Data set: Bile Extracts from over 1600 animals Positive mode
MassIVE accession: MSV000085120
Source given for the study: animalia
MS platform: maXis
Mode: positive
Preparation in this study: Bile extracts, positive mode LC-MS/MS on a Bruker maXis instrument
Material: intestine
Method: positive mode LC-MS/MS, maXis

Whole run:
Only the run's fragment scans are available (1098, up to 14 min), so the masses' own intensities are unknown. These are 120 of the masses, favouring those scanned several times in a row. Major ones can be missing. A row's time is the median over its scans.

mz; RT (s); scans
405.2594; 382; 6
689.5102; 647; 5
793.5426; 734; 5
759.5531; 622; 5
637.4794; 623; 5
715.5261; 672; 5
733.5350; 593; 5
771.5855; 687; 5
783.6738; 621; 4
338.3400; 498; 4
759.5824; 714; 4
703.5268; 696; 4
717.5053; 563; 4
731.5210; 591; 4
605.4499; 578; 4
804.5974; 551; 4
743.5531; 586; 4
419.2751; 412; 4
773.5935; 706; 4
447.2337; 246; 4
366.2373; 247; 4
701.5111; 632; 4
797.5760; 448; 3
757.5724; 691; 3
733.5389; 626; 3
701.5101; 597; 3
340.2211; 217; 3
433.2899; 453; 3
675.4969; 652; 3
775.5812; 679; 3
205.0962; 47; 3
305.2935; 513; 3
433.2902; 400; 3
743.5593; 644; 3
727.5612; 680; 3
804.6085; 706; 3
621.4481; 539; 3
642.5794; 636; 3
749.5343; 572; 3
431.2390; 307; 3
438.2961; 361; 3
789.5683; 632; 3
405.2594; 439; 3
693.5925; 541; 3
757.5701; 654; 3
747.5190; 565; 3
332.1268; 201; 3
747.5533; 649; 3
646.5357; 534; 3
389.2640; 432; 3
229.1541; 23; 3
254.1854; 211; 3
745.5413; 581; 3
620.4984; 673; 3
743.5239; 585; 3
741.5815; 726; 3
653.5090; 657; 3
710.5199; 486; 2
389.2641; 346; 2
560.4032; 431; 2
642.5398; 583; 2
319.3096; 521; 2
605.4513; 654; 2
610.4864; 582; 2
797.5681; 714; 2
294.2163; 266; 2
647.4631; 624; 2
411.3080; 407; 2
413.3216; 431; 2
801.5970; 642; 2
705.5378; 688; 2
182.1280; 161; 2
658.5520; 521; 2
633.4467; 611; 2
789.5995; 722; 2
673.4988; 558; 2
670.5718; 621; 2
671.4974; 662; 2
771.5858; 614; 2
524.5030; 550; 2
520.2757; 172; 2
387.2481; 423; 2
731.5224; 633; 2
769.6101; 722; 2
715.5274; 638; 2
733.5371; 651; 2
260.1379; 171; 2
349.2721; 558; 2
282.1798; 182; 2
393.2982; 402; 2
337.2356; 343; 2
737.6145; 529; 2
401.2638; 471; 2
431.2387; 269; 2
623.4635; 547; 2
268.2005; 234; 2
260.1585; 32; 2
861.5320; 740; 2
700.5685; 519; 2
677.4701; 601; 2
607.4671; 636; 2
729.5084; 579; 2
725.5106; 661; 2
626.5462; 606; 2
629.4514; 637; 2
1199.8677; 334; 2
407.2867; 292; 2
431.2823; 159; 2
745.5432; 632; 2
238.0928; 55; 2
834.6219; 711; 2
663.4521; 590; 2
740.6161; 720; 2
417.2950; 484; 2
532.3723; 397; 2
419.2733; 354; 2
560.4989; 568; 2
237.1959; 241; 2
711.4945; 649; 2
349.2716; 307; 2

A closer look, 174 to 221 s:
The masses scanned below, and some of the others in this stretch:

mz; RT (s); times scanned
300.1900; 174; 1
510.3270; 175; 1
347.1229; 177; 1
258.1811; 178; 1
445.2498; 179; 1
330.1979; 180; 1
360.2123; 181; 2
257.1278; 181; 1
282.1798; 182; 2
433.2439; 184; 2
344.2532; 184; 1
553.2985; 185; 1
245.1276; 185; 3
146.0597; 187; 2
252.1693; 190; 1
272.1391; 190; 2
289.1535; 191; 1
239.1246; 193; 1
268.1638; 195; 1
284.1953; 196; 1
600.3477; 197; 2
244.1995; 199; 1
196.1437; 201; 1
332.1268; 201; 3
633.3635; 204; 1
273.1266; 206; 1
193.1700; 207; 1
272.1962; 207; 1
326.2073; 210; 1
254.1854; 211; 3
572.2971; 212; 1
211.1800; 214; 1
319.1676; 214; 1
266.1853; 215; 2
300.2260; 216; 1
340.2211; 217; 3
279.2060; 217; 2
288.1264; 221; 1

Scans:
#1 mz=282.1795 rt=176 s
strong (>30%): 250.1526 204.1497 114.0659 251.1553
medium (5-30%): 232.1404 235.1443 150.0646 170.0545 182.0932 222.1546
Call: Ion formula probably C14H24N3O3+. A better scan would help confirm this. Estimated probability 0.76.
Fragment ions: 114.0659: C4H8N3O+; 150.0646: C7H8N3O+; 170.0545: C6H8N3O3+; 204.1497: C12H18N3+ (loss of C2H6O3); 235.1443: C13H19N2O2+ (loss of CH5NO); 250.1526: C13H20N3O2+ (loss of CH4O)

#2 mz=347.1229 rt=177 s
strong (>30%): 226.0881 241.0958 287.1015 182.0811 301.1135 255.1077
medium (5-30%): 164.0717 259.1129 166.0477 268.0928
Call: Ion formula probably C17H19N2O6+. A better scan would help confirm this.

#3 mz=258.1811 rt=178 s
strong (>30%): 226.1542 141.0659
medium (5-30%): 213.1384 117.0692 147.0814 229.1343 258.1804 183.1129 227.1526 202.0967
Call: Mass differences fit CH4O to 226.1542. Formula candidates: C12H24N3O3+, score 0.16.

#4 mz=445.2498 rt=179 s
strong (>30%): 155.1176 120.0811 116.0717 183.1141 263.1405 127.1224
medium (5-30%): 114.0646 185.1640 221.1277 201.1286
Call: Fragments with one fitting formula: 127.1224 C7H15N2+, 120.0811 C8H10N+, 114.0646 C4H8N3O+.

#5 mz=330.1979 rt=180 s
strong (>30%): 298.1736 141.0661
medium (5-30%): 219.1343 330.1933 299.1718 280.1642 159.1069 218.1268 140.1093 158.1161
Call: Mass differences fit CH4O to 298.1736.

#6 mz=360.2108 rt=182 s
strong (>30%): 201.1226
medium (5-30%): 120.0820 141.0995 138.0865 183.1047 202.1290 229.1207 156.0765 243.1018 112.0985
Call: Ion C16H30N3O6+, likely [M+H]+ of C16H29N3O6; structure open. A better scan would help confirm this. Estimated probability 0.83.
Possible structures for C16H29N3O6 [M+H]+ (probability): Asp-Ile-Ile, CCC(C)C(NC(=O)C(NC(=O)C(N)CC(=O)O)C(C)CC)C(=O)O: 9%; Asp-Leu-Ile, CCC(C)C(NC(=O)C(CC(C)C)NC(=O)C(N)CC(=O)O)C(=O)O: 6%; Asp-Leu-Leu, CC(C)CC(NC(=O)C(CC(C)C)NC(=O)C(N)CC(=O)O)C(=O)O: 6%; Asp-Ile-Leu, CCC(C)C(NC(=O)C(N)CC(=O)O)C(=O)NC(CC(C)C)C(=O)O: 6%; other: 73%
Fragment ions: 138.0865: C3H12N3O3+; 156.0765: C6H10N3O2+; 201.1226: C9H17N2O3+; 229.1207: C15H17O2+

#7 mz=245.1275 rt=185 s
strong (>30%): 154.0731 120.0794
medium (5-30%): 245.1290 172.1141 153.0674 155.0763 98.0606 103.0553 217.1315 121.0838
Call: Tentatively cyclo(L-Phe-D-Pro), O=C1NC(Cc2ccccc2)C(=O)N2CCCC12 or a related isomer (C14H16N2O2, [M+H]+). A better scan would help confirm this. Estimated probability 0.60.
Fragment ions: 98.0606: C5H8NO+; 103.0553: C8H7+; 120.0794: C8H10N+; 217.1315: C13H17N2O+ (loss of CO); 245.1290: C14H17N2O2+ (precursor)

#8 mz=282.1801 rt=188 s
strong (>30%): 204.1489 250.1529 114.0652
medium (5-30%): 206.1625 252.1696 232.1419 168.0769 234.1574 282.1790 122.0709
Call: Ion formula probably C14H24N3O3+. Estimated probability 0.88.
Fragment ions: 114.0652: C4H8N3O+; 122.0709: C6H8N3+; 168.0769: C7H10N3O2+; 204.1489: C12H18N3+ (loss of C2H6O3); 232.1419: C13H18N3O+; 234.1574: C13H20N3O+ (loss of CH4O2); 250.1529: C13H20N3O2+ (loss of CH4O); 252.1696: C13H22N3O2+ (loss of CH2O); 282.1790: C14H24N3O3+ (precursor)

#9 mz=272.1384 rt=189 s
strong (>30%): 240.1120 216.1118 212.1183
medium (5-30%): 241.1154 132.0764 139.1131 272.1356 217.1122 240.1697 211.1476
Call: Ion C15H18N3O2+, likely [M+H]+ of C15H17N3O2; structure open. Estimated probability 0.70.
Fragment ions: 132.0764: C4H10N3O2+; 212.1183: C13H14N3+ (loss of C2H4O2); 216.1118: C12H14N3O+ (loss of C3H4O); 240.1120: C14H14N3O+ (loss of CH4O); 272.1356: C15H18N3O2+ (precursor)

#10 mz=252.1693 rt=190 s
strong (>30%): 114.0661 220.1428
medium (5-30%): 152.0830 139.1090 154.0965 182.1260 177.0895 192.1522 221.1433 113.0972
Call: Mass differences fit CH4O to 220.1428. Formula candidates: C13H22N3O2+, score 0.86. Top candidate: [M+H]+ of C13H21N3O2. If C13H22N3O2+: assigned product ions: 220.1428 C12H18N3O+, 177.0895 C11H13O2+, 154.0965 C7H12N3O+, 114.0661 C4H8N3O+, 113.0972 C7H13O+.

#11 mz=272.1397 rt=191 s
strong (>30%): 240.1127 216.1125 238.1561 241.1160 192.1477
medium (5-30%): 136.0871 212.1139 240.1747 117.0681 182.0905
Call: Ion formula probably C15H18N3O2+. A better scan would help confirm this. Estimated probability 0.68.
Fragment ions: 117.0681: C9H9+; 136.0871: C7H10N3+; 182.0905: C8H12N3O2+ (loss of C7H6); 216.1125: C12H14N3O+ (loss of C3H4O); 240.1127: C14H14N3O+ (loss of CH4O)

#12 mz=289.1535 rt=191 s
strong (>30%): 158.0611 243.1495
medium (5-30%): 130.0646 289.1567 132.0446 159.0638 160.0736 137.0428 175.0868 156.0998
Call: Ion C16H21N2O3+, likely [M+H]+ of C16H20N2O3; structure open.

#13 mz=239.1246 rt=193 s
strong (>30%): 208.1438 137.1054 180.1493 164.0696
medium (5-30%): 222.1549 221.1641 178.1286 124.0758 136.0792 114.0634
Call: Not annotated.

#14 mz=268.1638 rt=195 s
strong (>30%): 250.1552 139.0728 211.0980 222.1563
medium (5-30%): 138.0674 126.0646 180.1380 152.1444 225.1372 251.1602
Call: Ion C13H22N3O3+, likely [M+H]+ of C13H21N3O3; structure open. Estimated probability 0.90.
Fragment ions: 126.0646: C5H8N3O+; 180.1380: C11H18NO+ (loss of C2H4N2O2); 250.1552: C13H20N3O2+ (loss of H2O)

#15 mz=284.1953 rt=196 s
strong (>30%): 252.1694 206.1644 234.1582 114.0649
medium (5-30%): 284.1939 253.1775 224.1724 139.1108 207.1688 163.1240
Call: Ion C14H26N3O3+, likely [M+H]+ of C14H25N3O3; structure open. Estimated probability 0.72.
Fragment ions: 114.0649: C4H8N3O+; 139.1108: C9H15O+; 206.1644: C12H20N3+ (loss of C2H6O3); 234.1582: C13H20N3O+; 252.1694: C13H22N3O2+ (loss of CH4O); 284.1939: C14H26N3O3+ (precursor)

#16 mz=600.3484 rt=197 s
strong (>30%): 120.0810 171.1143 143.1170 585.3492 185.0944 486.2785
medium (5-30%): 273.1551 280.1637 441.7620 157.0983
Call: Fragments with one fitting formula: 120.0810 C8H10N+.

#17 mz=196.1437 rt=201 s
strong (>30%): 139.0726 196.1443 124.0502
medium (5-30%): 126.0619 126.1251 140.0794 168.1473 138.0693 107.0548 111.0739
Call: Ion C10H18N3O+, likely [M+H]+ of C10H17N3O; structure open. A better scan would help confirm this. Estimated probability 0.74.
Fragment ions: 124.0502: C5H6N3O+ (loss of C5H12); 196.1443: C10H18N3O+ (precursor)

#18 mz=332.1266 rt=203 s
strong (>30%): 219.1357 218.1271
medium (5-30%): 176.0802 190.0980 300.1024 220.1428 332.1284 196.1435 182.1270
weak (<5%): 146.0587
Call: Mass differences fit CH4O to 300.1024. Formula candidates: C13H22N3O5S+, score 0.09.

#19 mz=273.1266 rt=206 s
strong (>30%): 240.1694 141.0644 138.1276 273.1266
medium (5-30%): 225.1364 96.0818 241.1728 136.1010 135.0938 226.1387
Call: Fragments with one fitting formula: 138.1276 C9H16N+, 96.0818 C6H10N+.

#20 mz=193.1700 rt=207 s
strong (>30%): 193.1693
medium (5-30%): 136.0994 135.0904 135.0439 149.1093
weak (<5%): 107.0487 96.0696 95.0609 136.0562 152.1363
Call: Ion C12H21N2+, likely [M+H]+ of C12H20N2; structure open. Estimated probability 0.80.
Possible structures for C12H20N2 [M+H]+ (probability): 2,3,5-Trimethyl-6-(2-methylbutyl)pyrazine, CCC(C)Cc1nc(C)c(C)nc1C: 14%; Pyrazine, trimethyl(3-methylbutyl)-, Cc1nc(C)c(CCC(C)C)nc1C: 6%; other: 80%
Fragment ions: 95.0609: C5H7N2+ (loss of C7H14); 135.0904: C8H11N2+ (loss of C4H10)

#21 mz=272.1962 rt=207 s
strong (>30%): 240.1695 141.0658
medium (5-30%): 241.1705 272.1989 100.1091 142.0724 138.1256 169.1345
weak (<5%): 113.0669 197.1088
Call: Ion formula probably C13H26N3O3+. Another ion of the same compound would help confirm this. Estimated probability 0.83.
Fragment ions: 141.0658: C6H9N2O2+; 169.1345: C9H17N2O+; 240.1695: C12H22N3O2+ (loss of CH4O); 272.1989: C13H26N3O3+ (precursor)

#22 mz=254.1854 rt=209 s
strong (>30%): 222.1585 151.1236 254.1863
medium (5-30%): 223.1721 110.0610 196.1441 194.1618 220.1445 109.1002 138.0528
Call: Ion C13H24N3O2+, likely [M+H]+ of C13H23N3O2; structure open. A better scan would help confirm this. Estimated probability 0.72.
Fragment ions: 109.1002: C8H13+; 110.0610: C6H8NO+; 151.1236: C9H15N2+; 196.1441: C10H18N3O+ (loss of C3H6O); 220.1445: C12H18N3O+; 222.1585: C12H20N3O+ (loss of CH4O); 254.1863: C13H24N3O2+ (precursor)

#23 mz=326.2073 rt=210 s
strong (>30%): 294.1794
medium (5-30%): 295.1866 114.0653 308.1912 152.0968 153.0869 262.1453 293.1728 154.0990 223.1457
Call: Mass differences fit CH4O to 294.1794.

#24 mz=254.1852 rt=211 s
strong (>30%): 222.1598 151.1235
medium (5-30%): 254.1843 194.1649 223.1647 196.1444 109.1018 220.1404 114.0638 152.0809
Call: Ion C13H24N3O2+, likely [M+H]+ of C13H23N3O2; structure open. Estimated probability 0.73.
Fragment ions: 109.1018: C8H13+; 151.1235: C9H15N2+; 152.0809: C7H10N3O+; 194.1649: C11H20N3+ (loss of C2H4O2); 196.1444: C10H18N3O+ (loss of C3H6O); 222.1598: C12H20N3O+ (loss of CH4O); 254.1843: C13H24N3O2+ (precursor)

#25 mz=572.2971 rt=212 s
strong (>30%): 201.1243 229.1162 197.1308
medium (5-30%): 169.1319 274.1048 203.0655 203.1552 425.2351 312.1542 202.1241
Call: Unknown.

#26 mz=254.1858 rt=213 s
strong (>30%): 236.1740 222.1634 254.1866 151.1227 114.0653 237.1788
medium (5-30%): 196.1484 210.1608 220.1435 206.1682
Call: The ion is C13H24N3O2+. A better scan would help confirm this.

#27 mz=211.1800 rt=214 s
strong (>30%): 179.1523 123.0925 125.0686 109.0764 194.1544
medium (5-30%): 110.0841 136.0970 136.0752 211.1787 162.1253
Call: Ion formula probably C12H23N2O+. Estimated probability 0.53.
Fragment ions: 109.0764: C6H9N2+; 123.0925: C7H11N2+ (loss of C5H12O); 179.1523: C11H19N2+ (loss of CH4O); 194.1544: C12H20NO+ (loss of NH3); 211.1787: C12H23N2O+ (precursor)

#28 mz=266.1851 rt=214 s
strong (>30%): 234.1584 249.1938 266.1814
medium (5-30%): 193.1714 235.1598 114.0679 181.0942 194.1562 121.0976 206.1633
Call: Mass differences fit CH4O to 234.1584, C2H4O2 to 206.1633.

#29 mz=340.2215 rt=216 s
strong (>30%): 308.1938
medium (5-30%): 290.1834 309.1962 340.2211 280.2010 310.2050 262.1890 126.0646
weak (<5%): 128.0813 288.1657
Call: Ion formula probably C17H30N3O4+. Estimated probability 0.50.
Fragment ions: 126.0646: C5H8N3O+; 128.0813: C5H10N3O+; 262.1890: C15H24N3O+ (loss of C2H6O3); 280.2010: C15H26N3O2+ (loss of C2H4O2); 290.1834: C16H24N3O2+; 308.1938: C16H26N3O3+ (loss of CH4O); 340.2211: C17H30N3O4+ (precursor)

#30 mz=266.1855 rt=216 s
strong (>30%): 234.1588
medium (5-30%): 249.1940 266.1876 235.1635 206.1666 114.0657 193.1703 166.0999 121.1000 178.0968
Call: Mass differences fit CH4O to 234.1588. Formula candidates: C14H24N3O2+, score 0.09.

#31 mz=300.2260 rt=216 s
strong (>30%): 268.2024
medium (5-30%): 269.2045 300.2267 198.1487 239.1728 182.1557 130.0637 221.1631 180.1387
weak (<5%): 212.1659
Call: Formula candidates: C15H30N3O3+, score 0.23.

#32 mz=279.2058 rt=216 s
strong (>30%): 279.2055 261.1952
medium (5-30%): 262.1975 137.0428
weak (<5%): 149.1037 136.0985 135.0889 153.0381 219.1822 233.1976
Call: Ion C16H27N2O2+, likely [M+H]+ of C16H26N2O2; structure open. Estimated probability 0.76.
Fragment ions: 261.1952: C16H25N2O+ (loss of H2O); 279.2055: C16H27N2O2+ (precursor)

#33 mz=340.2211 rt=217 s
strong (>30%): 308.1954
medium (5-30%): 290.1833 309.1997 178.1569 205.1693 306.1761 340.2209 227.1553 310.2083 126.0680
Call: Mass differences fit CH4O to 308.1954. Formula candidates: C17H30N3O4+, score 0.23.

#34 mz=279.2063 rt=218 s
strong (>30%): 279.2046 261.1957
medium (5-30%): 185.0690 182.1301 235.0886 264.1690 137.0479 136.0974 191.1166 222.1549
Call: Ion formula probably C16H27N2O2+. A better scan would help confirm this.

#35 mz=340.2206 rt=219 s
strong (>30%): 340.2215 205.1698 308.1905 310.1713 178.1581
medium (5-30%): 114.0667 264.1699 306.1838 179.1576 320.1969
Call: Not annotated.

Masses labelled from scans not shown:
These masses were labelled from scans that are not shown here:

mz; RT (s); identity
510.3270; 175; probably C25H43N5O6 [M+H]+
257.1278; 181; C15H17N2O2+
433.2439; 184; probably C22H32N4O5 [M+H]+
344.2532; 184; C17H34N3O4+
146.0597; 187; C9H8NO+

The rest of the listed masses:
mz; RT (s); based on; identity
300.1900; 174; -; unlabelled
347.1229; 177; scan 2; tentatively C17H19N2O6+
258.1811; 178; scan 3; unlabelled
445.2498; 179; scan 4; unlabelled
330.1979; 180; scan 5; unlabelled
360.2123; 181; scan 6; probably C16H29N3O6 [M+H]+
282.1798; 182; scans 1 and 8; tentatively C14H24N3O3+
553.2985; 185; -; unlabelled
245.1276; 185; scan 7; tentatively cyclo(L-Phe-D-Pro) or an isomer, C14H16N2O2 [M+H]+
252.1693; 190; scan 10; unlabelled
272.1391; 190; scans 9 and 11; probably C15H17N3O2 [M+H]+
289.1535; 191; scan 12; probably C16H20N2O3 [M+H]+
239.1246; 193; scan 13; unlabelled
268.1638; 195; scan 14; probably C13H21N3O3 [M+H]+
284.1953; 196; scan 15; probably C14H25N3O3 [M+H]+
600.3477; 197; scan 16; unlabelled
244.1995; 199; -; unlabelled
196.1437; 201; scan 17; probably C10H17N3O [M+H]+
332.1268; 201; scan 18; unlabelled
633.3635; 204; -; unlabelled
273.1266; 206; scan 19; unlabelled
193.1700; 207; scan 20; probably C12H20N2 [M+H]+
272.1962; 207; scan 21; tentatively C13H26N3O3+
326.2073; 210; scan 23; unlabelled
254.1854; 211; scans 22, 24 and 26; probably C13H23N3O2 [M+H]+
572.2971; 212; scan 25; unlabelled
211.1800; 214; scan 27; tentatively C12H23N2O+
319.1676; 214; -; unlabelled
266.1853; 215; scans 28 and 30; unlabelled
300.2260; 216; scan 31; unlabelled
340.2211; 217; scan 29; tentatively C17H30N3O4+
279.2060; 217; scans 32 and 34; probably C16H26N2O2 [M+H]+
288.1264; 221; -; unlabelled